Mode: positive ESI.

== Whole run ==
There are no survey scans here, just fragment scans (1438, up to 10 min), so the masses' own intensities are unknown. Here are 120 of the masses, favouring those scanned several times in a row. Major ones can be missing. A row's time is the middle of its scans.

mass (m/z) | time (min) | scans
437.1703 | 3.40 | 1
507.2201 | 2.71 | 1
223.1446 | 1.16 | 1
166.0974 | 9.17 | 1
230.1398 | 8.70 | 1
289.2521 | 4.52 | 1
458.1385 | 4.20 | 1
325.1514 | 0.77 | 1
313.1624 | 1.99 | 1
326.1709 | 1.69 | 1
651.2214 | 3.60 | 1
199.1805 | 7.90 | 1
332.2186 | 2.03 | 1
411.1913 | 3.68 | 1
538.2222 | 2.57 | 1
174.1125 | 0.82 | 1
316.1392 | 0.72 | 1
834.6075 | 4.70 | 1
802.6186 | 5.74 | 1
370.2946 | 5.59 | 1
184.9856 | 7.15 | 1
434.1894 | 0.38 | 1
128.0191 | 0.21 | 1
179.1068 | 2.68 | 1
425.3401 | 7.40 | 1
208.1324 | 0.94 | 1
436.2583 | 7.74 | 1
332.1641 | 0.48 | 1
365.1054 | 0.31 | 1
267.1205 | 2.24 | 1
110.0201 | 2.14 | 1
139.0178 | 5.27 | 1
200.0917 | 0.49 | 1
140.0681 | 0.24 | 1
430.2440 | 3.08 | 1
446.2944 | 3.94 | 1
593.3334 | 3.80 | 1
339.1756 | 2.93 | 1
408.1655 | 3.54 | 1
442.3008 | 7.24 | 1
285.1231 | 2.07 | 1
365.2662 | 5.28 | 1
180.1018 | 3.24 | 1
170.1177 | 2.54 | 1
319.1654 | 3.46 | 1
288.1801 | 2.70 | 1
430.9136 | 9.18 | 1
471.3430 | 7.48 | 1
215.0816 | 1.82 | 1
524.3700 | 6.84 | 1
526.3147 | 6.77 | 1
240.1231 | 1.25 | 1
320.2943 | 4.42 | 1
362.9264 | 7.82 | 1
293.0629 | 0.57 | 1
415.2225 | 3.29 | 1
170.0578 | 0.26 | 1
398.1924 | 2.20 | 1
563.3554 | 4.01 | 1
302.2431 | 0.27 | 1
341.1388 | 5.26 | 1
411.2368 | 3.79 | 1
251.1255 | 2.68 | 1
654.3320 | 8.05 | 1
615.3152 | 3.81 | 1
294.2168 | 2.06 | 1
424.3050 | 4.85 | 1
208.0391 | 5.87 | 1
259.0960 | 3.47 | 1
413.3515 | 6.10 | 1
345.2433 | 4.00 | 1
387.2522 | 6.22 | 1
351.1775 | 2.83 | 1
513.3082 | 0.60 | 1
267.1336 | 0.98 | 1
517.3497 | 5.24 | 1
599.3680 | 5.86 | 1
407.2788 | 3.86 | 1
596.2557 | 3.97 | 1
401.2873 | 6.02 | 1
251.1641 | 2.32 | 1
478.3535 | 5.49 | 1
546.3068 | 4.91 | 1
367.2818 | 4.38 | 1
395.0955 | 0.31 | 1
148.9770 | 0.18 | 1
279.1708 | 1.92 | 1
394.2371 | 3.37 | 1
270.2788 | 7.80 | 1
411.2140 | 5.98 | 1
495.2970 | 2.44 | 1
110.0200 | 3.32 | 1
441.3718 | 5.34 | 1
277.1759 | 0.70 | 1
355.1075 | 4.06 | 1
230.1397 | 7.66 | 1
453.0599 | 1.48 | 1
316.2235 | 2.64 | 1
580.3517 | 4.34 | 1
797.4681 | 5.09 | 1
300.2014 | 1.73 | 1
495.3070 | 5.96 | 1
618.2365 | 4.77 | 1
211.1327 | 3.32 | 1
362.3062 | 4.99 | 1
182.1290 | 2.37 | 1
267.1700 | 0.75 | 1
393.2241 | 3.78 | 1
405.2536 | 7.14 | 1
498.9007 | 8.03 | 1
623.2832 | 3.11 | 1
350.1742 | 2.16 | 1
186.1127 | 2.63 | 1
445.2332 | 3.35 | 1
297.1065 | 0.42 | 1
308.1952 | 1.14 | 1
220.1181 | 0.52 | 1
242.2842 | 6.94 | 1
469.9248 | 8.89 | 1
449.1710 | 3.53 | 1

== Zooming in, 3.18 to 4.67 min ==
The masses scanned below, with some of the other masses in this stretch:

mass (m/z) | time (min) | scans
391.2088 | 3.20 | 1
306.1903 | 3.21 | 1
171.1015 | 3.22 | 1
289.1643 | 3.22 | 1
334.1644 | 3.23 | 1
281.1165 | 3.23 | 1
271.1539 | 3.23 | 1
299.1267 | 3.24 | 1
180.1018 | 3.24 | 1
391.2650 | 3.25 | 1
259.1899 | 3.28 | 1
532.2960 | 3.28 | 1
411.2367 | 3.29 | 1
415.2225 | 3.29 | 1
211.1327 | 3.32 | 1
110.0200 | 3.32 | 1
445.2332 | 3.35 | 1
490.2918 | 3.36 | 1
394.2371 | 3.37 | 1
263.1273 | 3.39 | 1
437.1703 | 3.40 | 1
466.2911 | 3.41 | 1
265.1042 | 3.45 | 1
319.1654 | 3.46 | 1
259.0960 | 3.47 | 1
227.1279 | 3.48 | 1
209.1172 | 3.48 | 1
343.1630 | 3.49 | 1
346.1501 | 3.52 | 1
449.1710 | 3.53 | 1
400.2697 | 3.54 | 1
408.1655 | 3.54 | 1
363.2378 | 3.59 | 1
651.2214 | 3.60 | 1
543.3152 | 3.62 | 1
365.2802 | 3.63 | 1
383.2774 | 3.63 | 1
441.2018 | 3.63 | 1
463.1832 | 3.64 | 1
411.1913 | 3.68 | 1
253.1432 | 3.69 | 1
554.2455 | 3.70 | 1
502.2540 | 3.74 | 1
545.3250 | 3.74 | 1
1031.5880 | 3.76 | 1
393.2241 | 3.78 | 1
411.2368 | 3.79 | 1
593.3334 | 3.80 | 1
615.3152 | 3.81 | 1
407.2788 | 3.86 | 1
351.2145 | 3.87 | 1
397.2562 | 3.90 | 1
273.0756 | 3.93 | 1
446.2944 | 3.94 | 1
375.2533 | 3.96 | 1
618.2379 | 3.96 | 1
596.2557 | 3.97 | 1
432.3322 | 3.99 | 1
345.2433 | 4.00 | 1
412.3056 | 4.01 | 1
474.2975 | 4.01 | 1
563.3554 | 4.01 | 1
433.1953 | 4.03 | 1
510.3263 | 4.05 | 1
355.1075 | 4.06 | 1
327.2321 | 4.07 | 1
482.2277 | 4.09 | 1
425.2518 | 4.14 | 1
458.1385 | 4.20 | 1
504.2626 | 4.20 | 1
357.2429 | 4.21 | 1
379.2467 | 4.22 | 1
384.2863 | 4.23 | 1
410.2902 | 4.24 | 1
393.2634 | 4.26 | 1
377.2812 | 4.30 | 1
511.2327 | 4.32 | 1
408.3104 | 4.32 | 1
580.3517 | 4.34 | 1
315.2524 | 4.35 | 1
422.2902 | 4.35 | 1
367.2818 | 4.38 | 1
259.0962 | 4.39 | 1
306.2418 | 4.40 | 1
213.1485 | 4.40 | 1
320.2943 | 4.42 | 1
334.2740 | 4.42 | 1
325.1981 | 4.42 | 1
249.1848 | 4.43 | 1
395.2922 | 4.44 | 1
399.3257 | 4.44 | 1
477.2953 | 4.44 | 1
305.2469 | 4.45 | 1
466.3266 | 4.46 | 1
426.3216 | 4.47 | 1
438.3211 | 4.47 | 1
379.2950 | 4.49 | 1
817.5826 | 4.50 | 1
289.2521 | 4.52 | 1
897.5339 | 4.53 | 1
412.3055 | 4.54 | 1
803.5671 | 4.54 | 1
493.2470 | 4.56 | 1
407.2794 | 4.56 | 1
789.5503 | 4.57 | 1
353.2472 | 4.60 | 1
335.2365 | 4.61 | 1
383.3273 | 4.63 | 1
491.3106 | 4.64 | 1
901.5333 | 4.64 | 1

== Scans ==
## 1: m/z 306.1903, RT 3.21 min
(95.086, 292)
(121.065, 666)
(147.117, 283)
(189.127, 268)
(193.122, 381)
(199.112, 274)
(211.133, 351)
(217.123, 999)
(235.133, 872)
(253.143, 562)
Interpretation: Ion C14H28NO6+, likely [M+NH4]+ of C14H24O6; structure open.
Fragment ions: 95.086 = C7H11+; 121.065 = C8H9O+; 147.117 = C11H15+; 189.127 = C13H17O+; 193.122 = C12H17O2+; 211.133 = C12H19O3+; 217.123 = C14H17O2+; 235.133 = C14H19O3+; 253.143 = C14H21O4+ (loss of 2 H2O + NH3)
Candidates for C14H24O6 [M+NH4]+, with the chance of each: 3,10-dihydroxy-4,9-dimethyldodec-6-enedioic acid, CC(CC=CCC(C)C(O)CC(=O)O)C(O)CC(=O)O 29%; none of these 71%

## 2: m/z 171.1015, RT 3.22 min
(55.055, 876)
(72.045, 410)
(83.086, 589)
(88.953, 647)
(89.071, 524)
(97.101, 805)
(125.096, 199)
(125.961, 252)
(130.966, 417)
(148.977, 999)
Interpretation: Composition C9H15O3+; not identified further. This ion alone may not settle the call.

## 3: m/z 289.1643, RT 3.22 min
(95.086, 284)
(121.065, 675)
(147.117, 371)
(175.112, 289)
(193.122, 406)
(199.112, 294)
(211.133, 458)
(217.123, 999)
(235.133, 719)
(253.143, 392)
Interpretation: Elutes with scan 1, and the two masses fit one molecule, C14H24O6, as [M+NH4]+ there and [M+H]+ here. That would make the ion C14H25O6+.
Fragment ions: 95.086 = C7H11+ (loss of C7H14O6); 121.065 = C8H9O+; 147.117 = C11H15+; 175.112 = C12H15O+; 193.122 = C12H17O2+; 199.112 = C14H15O+; 211.133 = C12H19O3+ (loss of C2H6O3); 217.123 = C14H17O2+; 235.133 = C14H19O3+ (loss of 3 H2O); 253.143 = C14H21O4+ (loss of 2 H2O)
Candidates for C14H24O6 [M+H]+, with the chance of each: 3,10-dihydroxy-4,9-dimethyldodec-6-enedioic acid, CC(CC=CCC(C)C(O)CC(=O)O)C(O)CC(=O)O 30%; none of these 70%

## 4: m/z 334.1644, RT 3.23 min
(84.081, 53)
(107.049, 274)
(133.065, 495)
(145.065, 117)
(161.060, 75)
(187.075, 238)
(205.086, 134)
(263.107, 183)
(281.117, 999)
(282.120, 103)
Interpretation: Ion C18H24NO5+, likely [M+NH4]+ of C18H20O5; structure open.
Fragment ions: 107.049 = C7H7O+; 133.065 = C9H9O+; 145.065 = C10H9O+ (loss of C8H15NO4); 161.060 = C10H9O2+ (loss of C8H15NO3); 187.075 = C12H11O2+ (loss of C6H13NO3); 205.086 = C12H13O3+ (loss of C6H11NO2); 263.107 = C18H15O2+; 281.117 = C18H17O3+ (loss of 2 H2O + NH3)

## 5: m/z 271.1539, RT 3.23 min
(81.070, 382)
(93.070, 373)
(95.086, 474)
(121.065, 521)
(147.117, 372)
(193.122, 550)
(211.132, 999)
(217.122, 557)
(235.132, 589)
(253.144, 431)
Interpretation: Comes out with scan 1, and together they fit one molecule, C14H24O6, as [M+NH4]+ there and [M+H-H2O]+ here. The ion is then C14H23O5+.
Fragment ions: 81.070 = C6H9+ (loss of C8H14O5); 93.070 = C7H9+ (loss of C7H14O5); 95.086 = C7H11+ (loss of C7H12O5); 121.065 = C8H9O+ (loss of C6H14O4); 147.117 = C11H15+ (loss of C3H8O5); 193.122 = C12H17O2+ (loss of C2H6O3); 211.132 = C12H19O3+ (loss of C2H4O2); 217.122 = C14H17O2+ (loss of 3 H2O); 235.132 = C14H19O3+ (loss of 2 H2O); 253.144 = C14H21O4+ (loss of H2O)

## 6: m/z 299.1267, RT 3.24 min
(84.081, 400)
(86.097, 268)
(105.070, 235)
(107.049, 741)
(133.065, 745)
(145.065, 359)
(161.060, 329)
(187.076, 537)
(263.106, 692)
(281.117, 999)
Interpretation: Comes out with scan 4, and together they fit one molecule, C18H20O5, as [M+NH4]+ there and [M+H-H2O]+ here. Going by this scan only: Losses from the precursor: H2O to 281.117, 2 H2O to 263.106. Low-mass fragments fit 105.070 C8H9+, 86.097 C5H12N+, 84.081 C5H10N+. Candidate ion formulas, none certain: C13H20ClN4O2+ 0.43. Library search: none.

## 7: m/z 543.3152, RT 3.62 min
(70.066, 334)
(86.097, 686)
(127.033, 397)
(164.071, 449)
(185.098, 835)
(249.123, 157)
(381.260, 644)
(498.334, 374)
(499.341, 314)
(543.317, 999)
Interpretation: Low-mass fragments fit 86.097 C5H12N+, 70.066 C4H8N+. Formula: undetermined. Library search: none.

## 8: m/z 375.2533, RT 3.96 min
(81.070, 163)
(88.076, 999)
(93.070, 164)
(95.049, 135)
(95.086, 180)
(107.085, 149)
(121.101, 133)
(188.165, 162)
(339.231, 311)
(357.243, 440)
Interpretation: Composition C23H35O4+; not identified further.
Fragment ions: 81.070 = C6H9+; 93.070 = C7H9+; 95.049 = C6H7O+; 95.086 = C7H11+; 107.085 = C8H11+; 121.101 = C9H13+; 339.231 = C23H31O2+ (loss of 2 H2O); 357.243 = C23H33O3+ (loss of H2O)

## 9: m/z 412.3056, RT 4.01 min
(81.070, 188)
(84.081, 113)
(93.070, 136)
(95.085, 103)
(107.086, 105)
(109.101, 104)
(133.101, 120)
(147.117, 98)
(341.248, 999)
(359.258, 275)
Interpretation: Tentatively Norcholic acid, CC(CC(=O)O)C1CCC2C3C(O)CC4CC(O)CCC4(C)C3CC(O)C12C (C23H38O5, [M+NH4]+). Class: Steroids and steroid derivatives.
Fragment ions: 81.070 = C6H9+; 93.070 = C7H9+; 95.085 = C7H11+; 107.086 = C8H11+; 109.101 = C8H13+; 133.101 = C10H13+; 147.117 = C11H15+; 341.248 = C23H33O2+; 359.258 = C23H35O3+ (loss of 2 H2O + NH3)
Candidates for C23H38O5 [M+NH4]+, with the chance of each: Norcholic acid, CC(CC(=O)O)C1CCC2C3C(O)CC4CC(O)CCC4(C)C3CC(O)C12C 50%; CC(CCC(=O)O)C1CCC2C1C(O)CC1C2C(O)CC2CC(O)CCC21C 8%; CC(CCC(=O)O)C1CCC2C3C(O)CC4CC(O)CCC4C3CC(O)C12C 5%; Noravicholic acid, CC(CC(=O)O)C1C(O)CC2C3C(O)CC4CC(O)CCC4(C)C3CCC21C 4%; CC(CCC(=O)O)C1C(O)CC2C1CCC1C2C(O)CC2CC(O)CCC21C 4%; none of these 29%

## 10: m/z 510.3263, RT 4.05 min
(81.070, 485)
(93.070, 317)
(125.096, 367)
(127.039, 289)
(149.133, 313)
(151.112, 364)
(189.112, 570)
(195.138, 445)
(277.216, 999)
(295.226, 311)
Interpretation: Composition C24H48NO10+; not identified further.
Fragment ions: 81.070 = C6H9+; 93.070 = C7H9+; 125.096 = C8H13O+; 127.039 = C6H7O3+; 149.133 = C11H17+; 151.112 = C10H15O+; 189.112 = C9H17O4+; 195.138 = C12H19O2+; 277.216 = C18H29O2+

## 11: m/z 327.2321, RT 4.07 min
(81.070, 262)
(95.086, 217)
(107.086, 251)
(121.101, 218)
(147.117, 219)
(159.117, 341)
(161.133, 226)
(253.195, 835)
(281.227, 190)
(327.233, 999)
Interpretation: Composition C22H31O2+; not identified further.
Fragment ions: 81.070 = C6H9+; 95.086 = C7H11+; 107.086 = C8H11+; 121.101 = C9H13+; 147.117 = C11H15+ (loss of C11H16O2); 159.117 = C12H15+ (loss of C10H16O2); 161.133 = C12H17+ (loss of C10H14O2); 253.195 = C19H25+ (loss of C3H6O2); 281.227 = C21H29+ (loss of CH2O2); 327.233 = C22H31O2+ (precursor)

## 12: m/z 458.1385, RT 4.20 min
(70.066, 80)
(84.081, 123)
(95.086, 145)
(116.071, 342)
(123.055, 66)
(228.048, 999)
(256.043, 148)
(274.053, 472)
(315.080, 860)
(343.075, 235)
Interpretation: Ion formula probably C22H24N3O6S+. Class: Carboxylic acids and derivatives.
Fragment ions: 70.066 = C4H8N+; 84.081 = C5H10N+; 95.086 = C7H11+; 116.071 = C5H10NO2+; 123.055 = C6H7N2O+; 228.048 = C13H10NOS+; 256.043 = C14H10NO2S+; 274.053 = C14H12NO3S+ (loss of C8H12N2O3); 315.080 = C16H15N2O3S+ (loss of C6H9NO3); 343.075 = C17H15N2O4S+ (loss of C5H9NO2)
Candidates for C22H23N3O6S [M+H]+, with the chance of each: O=C(NC(CO)C(=O)N1CCCC1C(=O)O)C1CSC(c2ccc3ccccc3c2O)=N1 (in silico) 16%; none of these 84%

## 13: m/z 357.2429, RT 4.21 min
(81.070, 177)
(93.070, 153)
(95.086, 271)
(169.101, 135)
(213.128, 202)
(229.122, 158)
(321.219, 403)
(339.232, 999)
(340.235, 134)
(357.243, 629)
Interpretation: Composition C23H33O3+; not identified further. Class: Steroids and steroid derivatives.
Fragment ions: 81.070 = C6H9+; 93.070 = C7H9+; 95.086 = C7H11+; 169.101 = C13H13+ (loss of C10H20O3); 213.128 = C15H17O+ (loss of C8H16O2); 229.122 = C15H17O2+ (loss of C8H16O); 339.232 = C23H31O2+ (loss of H2O); 357.243 = C23H33O3+ (precursor)

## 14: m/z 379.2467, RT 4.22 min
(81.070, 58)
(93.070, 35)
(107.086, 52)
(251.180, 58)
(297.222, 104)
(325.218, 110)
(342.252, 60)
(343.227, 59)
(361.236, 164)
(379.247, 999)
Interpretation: Formula only (level 4): ion C22H35O5+; adduct uncertain.
Fragment ions: 81.070 = C6H9+; 93.070 = C7H9+; 107.086 = C8H11+; 251.180 = C19H23+; 297.222 = C21H29O+; 325.218 = C22H29O2+ (loss of 3 H2O); 343.227 = C22H31O3+ (loss of 2 H2O); 361.236 = C22H33O4+ (loss of H2O); 379.247 = C22H35O5+ (precursor)

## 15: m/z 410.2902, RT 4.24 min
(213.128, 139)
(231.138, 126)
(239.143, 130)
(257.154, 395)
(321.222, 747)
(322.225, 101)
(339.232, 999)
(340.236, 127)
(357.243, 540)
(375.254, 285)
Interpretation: Ion C23H40NO5+, likely [M+NH4]+ of C23H36O5; structure open. Class: Steroids and steroid derivatives.
Fragment ions: 213.128 = C15H17O+; 321.222 = C23H29O+; 339.232 = C23H31O2+; 357.243 = C23H33O3+ (loss of 2 H2O + NH3); 375.254 = C23H35O4+ (loss of H2O + NH3)
Candidates for C23H36O5 [M+NH4]+, with the chance of each: CC(CC(=O)O)C1CCC2C3C(=O)CC4CC(O)CCC4(C)C3CC(O)C12C 48%; CC12CCC(O)CC1CC(=O)C1C2CC(O)C2(C)C(CCCC(=O)O)CCC12 5%; CC(CCC(=O)O)C1CCC2C3C(O)CC4CC(O)CCC4(C)C3CC3OC312 4%; none of these 43%

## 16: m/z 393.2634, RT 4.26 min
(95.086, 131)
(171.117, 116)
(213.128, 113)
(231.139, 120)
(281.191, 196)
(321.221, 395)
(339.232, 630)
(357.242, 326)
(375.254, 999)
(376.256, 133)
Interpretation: Appears at about the same time as scan 15, and the two masses fit one molecule, C23H36O5, as [M+NH4]+ there and [M+H]+ here. The ion is then C23H37O5+.
Fragment ions: 95.086 = C7H11+; 171.117 = C13H15+; 231.139 = C15H19O2+ (loss of C8H18O3); 321.221 = C23H29O+; 339.232 = C23H31O2+ (loss of 3 H2O); 357.242 = C23H33O3+ (loss of 2 H2O); 375.254 = C23H35O4+ (loss of H2O)

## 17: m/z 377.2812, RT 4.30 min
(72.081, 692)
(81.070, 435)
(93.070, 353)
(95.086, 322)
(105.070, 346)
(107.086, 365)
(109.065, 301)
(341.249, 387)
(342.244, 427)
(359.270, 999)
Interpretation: Losses from the precursor: H2O + NH3 to 342.244. Candidate ion formulas, none certain: C22H37N2O3+ 0.54. If right, neutral C22H36N2O3, [M+H]+. If C22H37N2O3+: fragment formulas: 359.270 C22H35N2O2+, 342.244 C22H32NO2+, 109.065 C7H9O+, 107.086 C8H11+, 105.070 C8H9+, 95.086 C7H11+, 93.070 C7H9+, 81.070 C6H9+, 72.081 C4H10N+. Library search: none. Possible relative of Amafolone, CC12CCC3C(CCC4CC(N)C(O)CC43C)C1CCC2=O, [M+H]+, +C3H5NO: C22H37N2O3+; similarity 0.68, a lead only.

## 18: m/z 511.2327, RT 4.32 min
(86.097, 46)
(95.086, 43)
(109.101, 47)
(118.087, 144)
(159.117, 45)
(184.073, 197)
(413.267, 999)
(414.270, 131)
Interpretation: Ion C24H40NaO8S+, likely [M+Na]+ of C24H40O8S; structure open. Class: Steroids and steroid derivatives.
Fragment ions: 95.086 = C7H11+; 109.101 = C8H13+; 159.117 = C12H15+; 413.267 = C24H38NaO4+ (loss of H2O4S)

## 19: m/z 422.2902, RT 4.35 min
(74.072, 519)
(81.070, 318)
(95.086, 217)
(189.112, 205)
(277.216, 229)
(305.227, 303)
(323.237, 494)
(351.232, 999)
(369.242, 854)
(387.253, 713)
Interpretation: Composition C24H40NO5+; not identified further. Class: Steroids and steroid derivatives.
Fragment ions: 81.070 = C6H9+; 95.086 = C7H11+; 189.112 = C9H17O4+; 277.216 = C18H29O2+ (loss of C6H11NO3); 305.227 = C23H29+; 323.237 = C23H31O+; 351.232 = C24H31O2+; 369.242 = C24H33O3+ (loss of 2 H2O + NH3); 387.253 = C24H35O4+ (loss of H2O + NH3)

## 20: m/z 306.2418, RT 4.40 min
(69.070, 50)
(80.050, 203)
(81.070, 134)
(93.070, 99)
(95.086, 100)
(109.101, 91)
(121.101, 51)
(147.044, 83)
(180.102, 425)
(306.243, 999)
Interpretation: Composition C19H32NO2+; not identified further.
Fragment ions: 69.070 = C5H9+; 80.050 = C5H6N+; 81.070 = C6H9+; 93.070 = C7H9+; 95.086 = C7H11+; 109.101 = C8H13+ (loss of C11H19NO2); 121.101 = C9H13+ (loss of C10H19NO2); 147.044 = C9H7O2+; 180.102 = C10H14NO2+ (loss of C9H18); 306.243 = C19H32NO2+ (precursor)

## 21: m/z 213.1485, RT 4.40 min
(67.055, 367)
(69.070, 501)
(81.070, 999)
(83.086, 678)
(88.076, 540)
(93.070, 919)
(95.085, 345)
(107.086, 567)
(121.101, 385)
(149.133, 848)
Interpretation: Composition C12H21O3+; not identified further.
Fragment ions: 67.055 = C5H7+ (loss of C7H14O3); 69.070 = C5H9+ (loss of C7H12O3); 81.070 = C6H9+ (loss of C6H12O3); 83.086 = C6H11+ (loss of C6H10O3); 93.070 = C7H9+ (loss of C5H12O3); 95.085 = C7H11+ (loss of C5H10O3); 107.086 = C8H11+ (loss of C4H10O3); 121.101 = C9H13+ (loss of C3H8O3); 149.133 = C11H17+ (loss of CH2O2 + H2O)

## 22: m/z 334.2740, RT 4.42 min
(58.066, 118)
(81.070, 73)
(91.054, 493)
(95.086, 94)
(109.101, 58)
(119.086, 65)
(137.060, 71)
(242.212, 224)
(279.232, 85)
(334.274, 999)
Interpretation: Ion C21H36NO2+, likely [M]+ of C21H36NO2; structure open.
Fragment ions: 58.066 = C3H8N+; 81.070 = C6H9+; 91.054 = C7H7+; 95.086 = C7H11+; 109.101 = C8H13+; 119.086 = C9H11+; 137.060 = C8H9O2+ (loss of C13H27N); 242.212 = C14H28NO2+ (loss of C7H8); 279.232 = C18H31O2+ (loss of C3H5N); 334.274 = C21H36NO2+ (precursor)
Candidates for C21H36NO2 [M]+, with the chance of each: C[N+](C)(CCCCCCCCCCCC(=O)O)Cc1ccccc1 (in silico) 22%; none of these 78%

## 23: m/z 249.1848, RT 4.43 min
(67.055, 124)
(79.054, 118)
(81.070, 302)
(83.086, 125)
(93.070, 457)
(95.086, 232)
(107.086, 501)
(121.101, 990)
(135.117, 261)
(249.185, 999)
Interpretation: Composition C16H25O2+; not identified further.
Fragment ions: 67.055 = C5H7+ (loss of C11H18O2); 79.054 = C6H7+ (loss of C10H18O2); 81.070 = C6H9+ (loss of C10H16O2); 83.086 = C6H11+ (loss of C10H14O2); 93.070 = C7H9+ (loss of C9H16O2); 95.086 = C7H11+ (loss of C9H14O2); 107.086 = C8H11+ (loss of C8H14O2); 121.101 = C9H13+ (loss of C7H12O2); 135.117 = C10H15+ (loss of C6H10O2); 249.185 = C16H25O2+ (precursor)

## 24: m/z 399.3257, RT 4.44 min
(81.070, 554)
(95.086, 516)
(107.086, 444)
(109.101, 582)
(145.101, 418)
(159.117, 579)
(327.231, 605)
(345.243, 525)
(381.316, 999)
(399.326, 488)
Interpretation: Losses from the precursor: H2O to 381.316. Low-mass fragments fit 159.117 C12H15+, 145.101 C11H13+, 109.101 C8H13+, 107.086 C8H11+, 95.086 C7H11+, 81.070 C6H9+. Formula: undetermined. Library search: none.

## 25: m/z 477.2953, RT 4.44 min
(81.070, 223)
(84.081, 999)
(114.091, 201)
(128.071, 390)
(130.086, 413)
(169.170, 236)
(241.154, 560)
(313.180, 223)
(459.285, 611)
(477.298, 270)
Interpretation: Composition C26H41N2O6+; not identified further.
Fragment ions: 81.070 = C6H9+; 84.081 = C5H10N+; 114.091 = C6H12NO+; 128.071 = C6H10NO2+; 130.086 = C6H12NO2+; 169.170 = C10H21N2+; 241.154 = C12H21N2O3+; 313.180 = C20H25O3+ (loss of C6H16N2O3); 459.285 = C26H39N2O5+ (loss of H2O); 477.298 = C26H41N2O6+ (precursor)

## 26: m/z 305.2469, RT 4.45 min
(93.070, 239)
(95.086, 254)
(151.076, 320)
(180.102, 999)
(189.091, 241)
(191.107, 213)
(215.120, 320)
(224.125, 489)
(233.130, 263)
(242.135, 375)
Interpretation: Ion C20H33O2+, likely [M+H]+ of C20H32O2; structure open. Some main peaks are unassigned, so the spectrum may be mixed.

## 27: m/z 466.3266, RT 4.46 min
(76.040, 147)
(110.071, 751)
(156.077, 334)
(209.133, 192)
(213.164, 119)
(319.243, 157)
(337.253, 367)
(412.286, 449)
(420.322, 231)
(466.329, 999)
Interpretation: Composition C25H44N3O5+; not identified further. A better scan would help confirm this.
Fragment ions: 76.040 = C2H6NO2+; 110.071 = C5H8N3+; 156.077 = C6H10N3O2+; 209.133 = C16H17+; 213.164 = C16H21+; 319.243 = C24H31+; 337.253 = C24H33O+; 420.322 = C24H42N3O3+ (loss of CH2O2); 466.329 = C25H44N3O5+ (precursor)

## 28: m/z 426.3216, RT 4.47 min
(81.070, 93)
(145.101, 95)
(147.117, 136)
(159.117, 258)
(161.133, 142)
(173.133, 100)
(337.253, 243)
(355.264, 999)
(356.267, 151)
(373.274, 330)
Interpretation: [M+NH4]+ of C24H40O5, probably Muricholic acid, CC(CCC(=O)O)C1CCC2C3C(O)C(O)C4CC(O)CCC4(C)C3CCC12C. Class: Steroids and steroid derivatives.
Fragment ions: 81.070 = C6H9+; 145.101 = C11H13+; 147.117 = C11H15+; 159.117 = C12H15+; 161.133 = C12H17+; 173.133 = C13H17+; 337.253 = C24H33O+; 355.264 = C24H35O2+; 373.274 = C24H37O3+ (loss of 2 H2O + NH3)
Candidates for C24H40O5 [M+NH4]+, with the chance of each: Muricholic acid, CC(CCC(=O)O)C1CCC2C3C(O)C(O)C4CC(O)CCC4(C)C3CCC12C 73%; CC(CCC(=O)O)C1CCC2C3C(O)CC4CC(O)CCC4(C)C3C(O)CC12C 5%; none of these 22%

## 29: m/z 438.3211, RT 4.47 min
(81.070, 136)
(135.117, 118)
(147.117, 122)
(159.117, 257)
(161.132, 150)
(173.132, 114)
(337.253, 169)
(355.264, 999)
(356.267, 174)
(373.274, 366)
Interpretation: Ion formula probably C25H44NO5+.
Fragment ions: 81.070 = C6H9+; 135.117 = C10H15+; 147.117 = C11H15+; 159.117 = C12H15+; 161.132 = C12H17+; 173.132 = C13H17+; 337.253 = C24H33O+; 355.264 = C24H35O2+; 373.274 = C24H37O3+

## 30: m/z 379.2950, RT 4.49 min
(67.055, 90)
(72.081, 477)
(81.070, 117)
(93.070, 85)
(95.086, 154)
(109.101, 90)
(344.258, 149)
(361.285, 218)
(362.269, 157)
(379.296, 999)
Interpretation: Ion C22H39N2O3+, likely [M+H]+ of C22H38N2O3; structure open.
Fragment ions: 67.055 = C5H7+; 72.081 = C4H10N+; 81.070 = C6H9+; 93.070 = C7H9+; 95.086 = C7H11+; 109.101 = C8H13+; 344.258 = C22H34NO2+ (loss of H2O + NH3); 361.285 = C22H37N2O2+ (loss of H2O); 362.269 = C22H36NO3+ (loss of NH3); 379.296 = C22H39N2O3+ (precursor)

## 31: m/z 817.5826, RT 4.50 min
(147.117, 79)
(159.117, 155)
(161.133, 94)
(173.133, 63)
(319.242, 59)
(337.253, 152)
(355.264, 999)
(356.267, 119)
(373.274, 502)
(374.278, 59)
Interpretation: Comes out with scan 28, and the two masses fit one molecule, C24H40O5, as [M+NH4]+ there and [2M+H]+ here. The ion is then C48H81O10+.
Fragment ions: 147.117 = C11H15+; 159.117 = C12H15+; 161.133 = C12H17+; 173.133 = C13H17+; 319.242 = C24H31+; 337.253 = C24H33O+; 355.264 = C24H35O2+; 373.274 = C24H37O3+

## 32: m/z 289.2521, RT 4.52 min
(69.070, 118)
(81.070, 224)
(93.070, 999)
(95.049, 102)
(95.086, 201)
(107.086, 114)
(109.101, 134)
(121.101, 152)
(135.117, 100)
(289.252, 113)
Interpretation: Composition C20H33O+; not identified further.
Fragment ions: 69.070 = C5H9+; 81.070 = C6H9+; 93.070 = C7H9+ (loss of C13H24O); 95.049 = C6H7O+ (loss of C14H26); 95.086 = C7H11+ (loss of C13H22O); 107.086 = C8H11+ (loss of C12H22O); 109.101 = C8H13+ (loss of C12H20O); 121.101 = C9H13+ (loss of C11H20O); 135.117 = C10H15+ (loss of C10H18O); 289.252 = C20H33O+ (precursor)

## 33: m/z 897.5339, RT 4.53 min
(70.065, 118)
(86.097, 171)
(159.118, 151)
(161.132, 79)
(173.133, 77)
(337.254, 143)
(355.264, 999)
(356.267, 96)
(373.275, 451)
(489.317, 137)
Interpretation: Low-mass fragments fit 173.133 C13H17+, 161.132 C12H17+, 159.118 C12H15+, 86.097 C5H12N+, 70.065 C4H8N+. Formula: undetermined. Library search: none.

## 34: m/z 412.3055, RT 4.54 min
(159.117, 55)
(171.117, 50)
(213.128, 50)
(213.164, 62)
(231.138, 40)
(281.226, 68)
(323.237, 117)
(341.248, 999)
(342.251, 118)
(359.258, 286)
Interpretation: Tentatively Norcholic acid, CC(CC(=O)O)C1CCC2C3C(O)CC4CC(O)CCC4(C)C3CC(O)C12C (C23H38O5, [M+NH4]+).
Fragment ions: 159.117 = C12H15+; 171.117 = C13H15+; 213.128 = C15H17O+; 213.164 = C16H21+; 281.226 = C21H29+; 323.237 = C23H31O+; 341.248 = C23H33O2+; 359.258 = C23H35O3+ (loss of 2 H2O + NH3)
Candidates for C23H38O5 [M+NH4]+, with the chance of each: Norcholic acid, CC(CC(=O)O)C1CCC2C3C(O)CC4CC(O)CCC4(C)C3CC(O)C12C 53%; CC(CCC(=O)O)C1CCC2C1C(O)CC1C2C(O)CC2CC(O)CCC21C 8%; CC(CCC(=O)O)C1CCC2C3C(O)CC4CC(O)CCC4C3CC(O)C12C 5%; Noravicholic acid, CC(CC(=O)O)C1C(O)CC2C3C(O)CC4CC(O)CCC4(C)C3CCC21C 4%; CC(CCC(=O)O)C1C(O)CC2C1CCC1C2C(O)CC2CC(O)CCC21C 4%; none of these 26%

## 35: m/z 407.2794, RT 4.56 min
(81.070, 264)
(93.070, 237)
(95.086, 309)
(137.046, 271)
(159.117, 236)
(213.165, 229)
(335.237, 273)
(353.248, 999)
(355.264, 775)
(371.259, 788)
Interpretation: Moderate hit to 3-alpha-7-beta-12-keto, CC(CCC(=O)O)C1CCC2C3C(O)CC4CC(O)CCC4(C)C3CC(=O)C12C; C24H38O5 as [M+H]+. The formula is firmer than the structure. Alternative with the same formula: CC(CCC(=O)O)C1CCC2C3C(=O)C(O)C4CC(O)CCC4(C)C3CCC12C.
Fragment ions: 81.070 = C6H9+; 93.070 = C7H9+; 95.086 = C7H11+; 159.117 = C12H15+; 213.165 = C16H21+ (loss of C8H18O5); 335.237 = C24H31O+; 353.248 = C24H33O2+ (loss of 3 H2O); 371.259 = C24H35O3+ (loss of 2 H2O)

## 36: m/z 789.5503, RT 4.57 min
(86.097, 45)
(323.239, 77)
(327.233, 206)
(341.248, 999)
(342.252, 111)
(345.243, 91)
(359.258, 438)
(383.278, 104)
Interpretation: Comes out with scan 34, and together they fit one molecule, C23H38O5, as [M+NH4]+ there and [2M+H]+ here. The ion is then C46H77O10+.
Fragment ions: 327.233 = C22H31O2+; 341.248 = C23H33O2+; 345.243 = C22H33O3+; 359.258 = C23H35O3+; 383.278 = C22H39O5+

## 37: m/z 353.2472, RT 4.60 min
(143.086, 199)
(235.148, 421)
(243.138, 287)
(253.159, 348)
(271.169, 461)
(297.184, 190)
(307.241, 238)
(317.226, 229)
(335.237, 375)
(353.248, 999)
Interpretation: Composition C24H33O2+; not identified further. Class: Steroids and steroid derivatives.
Fragment ions: 143.086 = C11H11+; 235.148 = C18H19+ (loss of C6H14O2); 243.138 = C16H19O2+ (loss of C8H14); 253.159 = C18H21O+ (loss of C6H12O); 271.169 = C18H23O2+ (loss of C6H10); 297.184 = C20H25O2+ (loss of C4H8); 307.241 = C23H31+ (loss of CH2O2); 317.226 = C24H29+ (loss of 2 H2O); 335.237 = C24H31O+ (loss of H2O); 353.248 = C24H33O2+ (precursor)

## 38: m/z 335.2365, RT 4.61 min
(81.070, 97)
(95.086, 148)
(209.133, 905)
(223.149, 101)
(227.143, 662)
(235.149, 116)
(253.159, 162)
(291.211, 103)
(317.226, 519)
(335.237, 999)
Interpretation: Ion formula probably C24H31O+.
Fragment ions: 81.070 = C6H9+; 95.086 = C7H11+; 209.133 = C16H17+ (loss of C8H14O); 223.149 = C17H19+ (loss of C7H12O); 227.143 = C16H19O+ (loss of C8H12); 235.149 = C18H19+ (loss of C6H12O); 253.159 = C18H21O+ (loss of C6H10); 291.211 = C22H27+ (loss of C2H4O); 317.226 = C24H29+ (loss of H2O); 335.237 = C24H31O+ (precursor)

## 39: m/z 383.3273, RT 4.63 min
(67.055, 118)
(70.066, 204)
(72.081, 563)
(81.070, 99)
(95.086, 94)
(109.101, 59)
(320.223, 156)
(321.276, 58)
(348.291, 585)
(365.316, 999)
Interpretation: Ion C22H43N2O3+, likely [M+H]+ of C22H42N2O3; structure open.
Fragment ions: 67.055 = C5H7+; 70.066 = C4H8N+; 72.081 = C4H10N+; 81.070 = C6H9+; 95.086 = C7H11+; 109.101 = C8H13+; 348.291 = C22H38NO2+ (loss of H2O + NH3); 365.316 = C22H41N2O2+ (loss of H2O)

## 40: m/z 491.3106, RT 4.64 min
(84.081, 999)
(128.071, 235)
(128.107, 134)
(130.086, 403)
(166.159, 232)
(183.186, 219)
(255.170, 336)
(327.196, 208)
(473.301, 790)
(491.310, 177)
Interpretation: Ion formula probably C27H43N2O6+.
Fragment ions: 84.081 = C5H10N+; 128.071 = C6H10NO2+; 128.107 = C7H14NO+; 130.086 = C6H12NO2+; 166.159 = C11H20N+; 183.186 = C11H23N2+; 255.170 = C13H23N2O3+; 327.196 = C21H27O3+ (loss of C6H16N2O3); 473.301 = C27H41N2O5+ (loss of H2O); 491.310 = C27H43N2O6+ (precursor)

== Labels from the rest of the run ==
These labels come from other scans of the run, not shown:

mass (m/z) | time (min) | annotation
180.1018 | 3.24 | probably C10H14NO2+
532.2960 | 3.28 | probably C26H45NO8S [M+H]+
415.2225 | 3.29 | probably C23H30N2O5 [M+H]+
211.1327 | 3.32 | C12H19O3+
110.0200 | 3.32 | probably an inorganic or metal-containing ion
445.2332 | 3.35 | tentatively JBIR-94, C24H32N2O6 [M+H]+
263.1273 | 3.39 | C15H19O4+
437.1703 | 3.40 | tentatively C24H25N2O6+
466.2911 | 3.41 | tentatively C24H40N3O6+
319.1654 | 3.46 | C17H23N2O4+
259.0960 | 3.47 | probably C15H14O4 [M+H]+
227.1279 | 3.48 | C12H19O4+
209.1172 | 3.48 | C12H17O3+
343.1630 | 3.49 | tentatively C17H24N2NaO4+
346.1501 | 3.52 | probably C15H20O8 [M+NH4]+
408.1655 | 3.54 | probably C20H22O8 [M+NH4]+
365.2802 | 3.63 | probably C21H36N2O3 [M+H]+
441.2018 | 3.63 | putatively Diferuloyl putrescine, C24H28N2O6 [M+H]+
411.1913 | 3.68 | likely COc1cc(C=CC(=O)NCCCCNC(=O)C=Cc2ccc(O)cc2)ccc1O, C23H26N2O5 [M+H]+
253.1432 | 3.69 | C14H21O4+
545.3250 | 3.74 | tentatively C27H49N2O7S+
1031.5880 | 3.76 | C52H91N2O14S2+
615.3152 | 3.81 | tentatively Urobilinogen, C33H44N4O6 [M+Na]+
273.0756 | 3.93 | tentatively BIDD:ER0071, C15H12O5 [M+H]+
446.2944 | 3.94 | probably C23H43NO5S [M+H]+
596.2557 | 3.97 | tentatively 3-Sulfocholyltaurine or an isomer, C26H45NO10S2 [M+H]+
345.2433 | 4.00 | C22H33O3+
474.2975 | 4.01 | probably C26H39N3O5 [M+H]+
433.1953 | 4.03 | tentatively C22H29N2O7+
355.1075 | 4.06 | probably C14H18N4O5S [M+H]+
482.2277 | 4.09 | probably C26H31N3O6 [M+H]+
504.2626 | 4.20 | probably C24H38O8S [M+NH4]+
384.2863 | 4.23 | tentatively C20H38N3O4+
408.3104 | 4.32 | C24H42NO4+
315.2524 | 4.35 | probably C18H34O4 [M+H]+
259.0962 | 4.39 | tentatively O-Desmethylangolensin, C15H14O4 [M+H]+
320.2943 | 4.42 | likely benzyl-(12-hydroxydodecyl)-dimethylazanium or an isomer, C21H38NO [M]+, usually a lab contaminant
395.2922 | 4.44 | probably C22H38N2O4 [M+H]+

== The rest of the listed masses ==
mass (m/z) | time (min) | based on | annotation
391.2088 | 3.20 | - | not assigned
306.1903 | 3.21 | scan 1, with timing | probably [M+NH4]+ of the molecule that gives 289.1643 (C14H24O6)
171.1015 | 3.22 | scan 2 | probably C9H15O3+
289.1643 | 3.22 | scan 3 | probably C14H24O6 [M+H]+
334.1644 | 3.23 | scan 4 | probably C18H20O5 [M+NH4]+
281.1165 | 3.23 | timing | probably [M+H-2H2O]+ of the molecule that gives 334.1644 (C18H20O5)
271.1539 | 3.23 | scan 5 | C14H23O5+
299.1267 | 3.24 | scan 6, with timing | probably [M+H-H2O]+ of the molecule that gives 334.1644 (C18H20O5)
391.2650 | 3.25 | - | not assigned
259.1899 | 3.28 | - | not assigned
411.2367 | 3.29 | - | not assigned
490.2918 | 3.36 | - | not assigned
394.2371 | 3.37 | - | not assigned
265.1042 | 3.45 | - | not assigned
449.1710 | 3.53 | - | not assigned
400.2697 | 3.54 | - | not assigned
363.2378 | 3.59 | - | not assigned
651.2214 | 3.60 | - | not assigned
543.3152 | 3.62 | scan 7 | not assigned
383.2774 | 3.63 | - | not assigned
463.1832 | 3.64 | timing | probably [M+Na]+ of the molecule that gives 441.2018 (putatively Diferuloyl putrescine)
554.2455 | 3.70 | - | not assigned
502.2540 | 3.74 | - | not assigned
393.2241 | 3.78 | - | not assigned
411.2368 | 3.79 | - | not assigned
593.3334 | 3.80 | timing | probably [M+H]+ of the molecule that gives 615.3152 (tentatively Urobilinogen)
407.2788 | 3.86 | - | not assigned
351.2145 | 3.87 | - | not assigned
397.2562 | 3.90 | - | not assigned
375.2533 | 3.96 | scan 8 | C23H35O4+
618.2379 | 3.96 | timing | probably [M+Na]+ of the molecule that gives 596.2557 (tentatively 3-Sulfocholyltaurine or an isomer)
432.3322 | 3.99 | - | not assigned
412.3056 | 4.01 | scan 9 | tentatively Norcholic acid, C23H38O5 [M+NH4]+
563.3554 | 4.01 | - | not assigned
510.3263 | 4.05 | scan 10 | C24H48NO10+
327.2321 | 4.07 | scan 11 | C22H31O2+
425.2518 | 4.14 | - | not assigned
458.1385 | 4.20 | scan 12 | tentatively C22H24N3O6S+
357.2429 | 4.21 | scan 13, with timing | probably [M+H-2H2O]+ of the molecule that gives 410.2902 (C23H36O5)
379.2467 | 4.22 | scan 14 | C22H35O5+
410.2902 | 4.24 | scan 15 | probably C23H36O5 [M+NH4]+
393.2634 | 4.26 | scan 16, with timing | probably [M+H]+ of the molecule that gives 410.2902 (C23H36O5)
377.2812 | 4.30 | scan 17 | not assigned
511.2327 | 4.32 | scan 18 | probably C24H40O8S [M+Na]+
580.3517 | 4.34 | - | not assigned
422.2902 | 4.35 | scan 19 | C24H40NO5+
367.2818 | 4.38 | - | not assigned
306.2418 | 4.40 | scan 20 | C19H32NO2+
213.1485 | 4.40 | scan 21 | C12H21O3+
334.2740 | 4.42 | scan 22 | probably C21H36NO2 [M]+
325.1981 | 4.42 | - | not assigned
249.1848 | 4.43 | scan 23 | C16H25O2+
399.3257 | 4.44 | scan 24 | not assigned
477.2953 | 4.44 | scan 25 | C26H41N2O6+
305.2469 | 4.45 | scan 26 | probably C20H32O2 [M+H]+ (the spectrum may be mixed)
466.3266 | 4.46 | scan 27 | probably C25H44N3O5+
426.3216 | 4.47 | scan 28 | likely Muricholic acid, C24H40O5 [M+NH4]+
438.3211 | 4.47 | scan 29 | tentatively C25H44NO5+
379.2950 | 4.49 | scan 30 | probably C22H38N2O3 [M+H]+
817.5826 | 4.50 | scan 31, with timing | probably [2M+H]+ of the molecule that gives 426.3216 (likely Muricholic acid)
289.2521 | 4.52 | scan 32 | C20H33O+
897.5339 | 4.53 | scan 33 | not assigned
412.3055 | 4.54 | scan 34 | tentatively Norcholic acid, C23H38O5 [M+NH4]+
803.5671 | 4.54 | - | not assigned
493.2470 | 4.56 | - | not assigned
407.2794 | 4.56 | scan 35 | tentatively 3-alpha-7-beta-12-keto or an isomer, C24H38O5 [M+H]+
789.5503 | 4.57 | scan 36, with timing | probably [2M+H]+ of the molecule that gives 412.3055 (tentatively Norcholic acid)
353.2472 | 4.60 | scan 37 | C24H33O2+
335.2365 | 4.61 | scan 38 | tentatively C24H31O+
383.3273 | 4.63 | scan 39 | probably C22H42N2O3 [M+H]+
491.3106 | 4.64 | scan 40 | tentatively C27H43N2O6+
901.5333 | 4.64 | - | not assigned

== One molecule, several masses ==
- At 3.22 min, 2 masses probably come from one molecule, C14H24O6: 289.1643 [M+H]+ and 306.1903 [M+NH4]+.
- At 3.23 min, 3 masses probably come from one molecule, C18H20O5: 334.1644 [M+NH4]+, 299.1267 [M+H-H2O]+ and 281.1165 [M+H-2H2O]+.
- At 3.63 min, 2 masses probably come from one molecule, putatively Diferuloyl putrescine (C24H28N2O6): 441.2018 [M+H]+ and 463.1832 [M+Na]+.
- At 3.81 min, 2 masses probably come from one molecule, tentatively Urobilinogen (C33H44N4O6): 615.3152 [M+Na]+ and 593.3334 [M+H]+.
- At 3.97 min, 2 masses probably come from one molecule, tentatively 3-Sulfocholyltaurine or an isomer (C26H45NO10S2): 596.2557 [M+H]+ and 618.2379 [M+Na]+.
- At 4.24 min, 3 masses probably come from one molecule, C23H36O5: 410.2902 [M+NH4]+, 393.2634 [M+H]+ and 357.2429 [M+H-2H2O]+.
- At 4.47 min, 2 masses probably come from one molecule, likely Muricholic acid (C24H40O5): 426.3216 [M+NH4]+ and 817.5826 [2M+H]+.
- At 4.54 min, 2 masses probably come from one molecule, tentatively Norcholic acid (C23H38O5): 412.3055 [M+NH4]+ and 789.5503 [2M+H]+.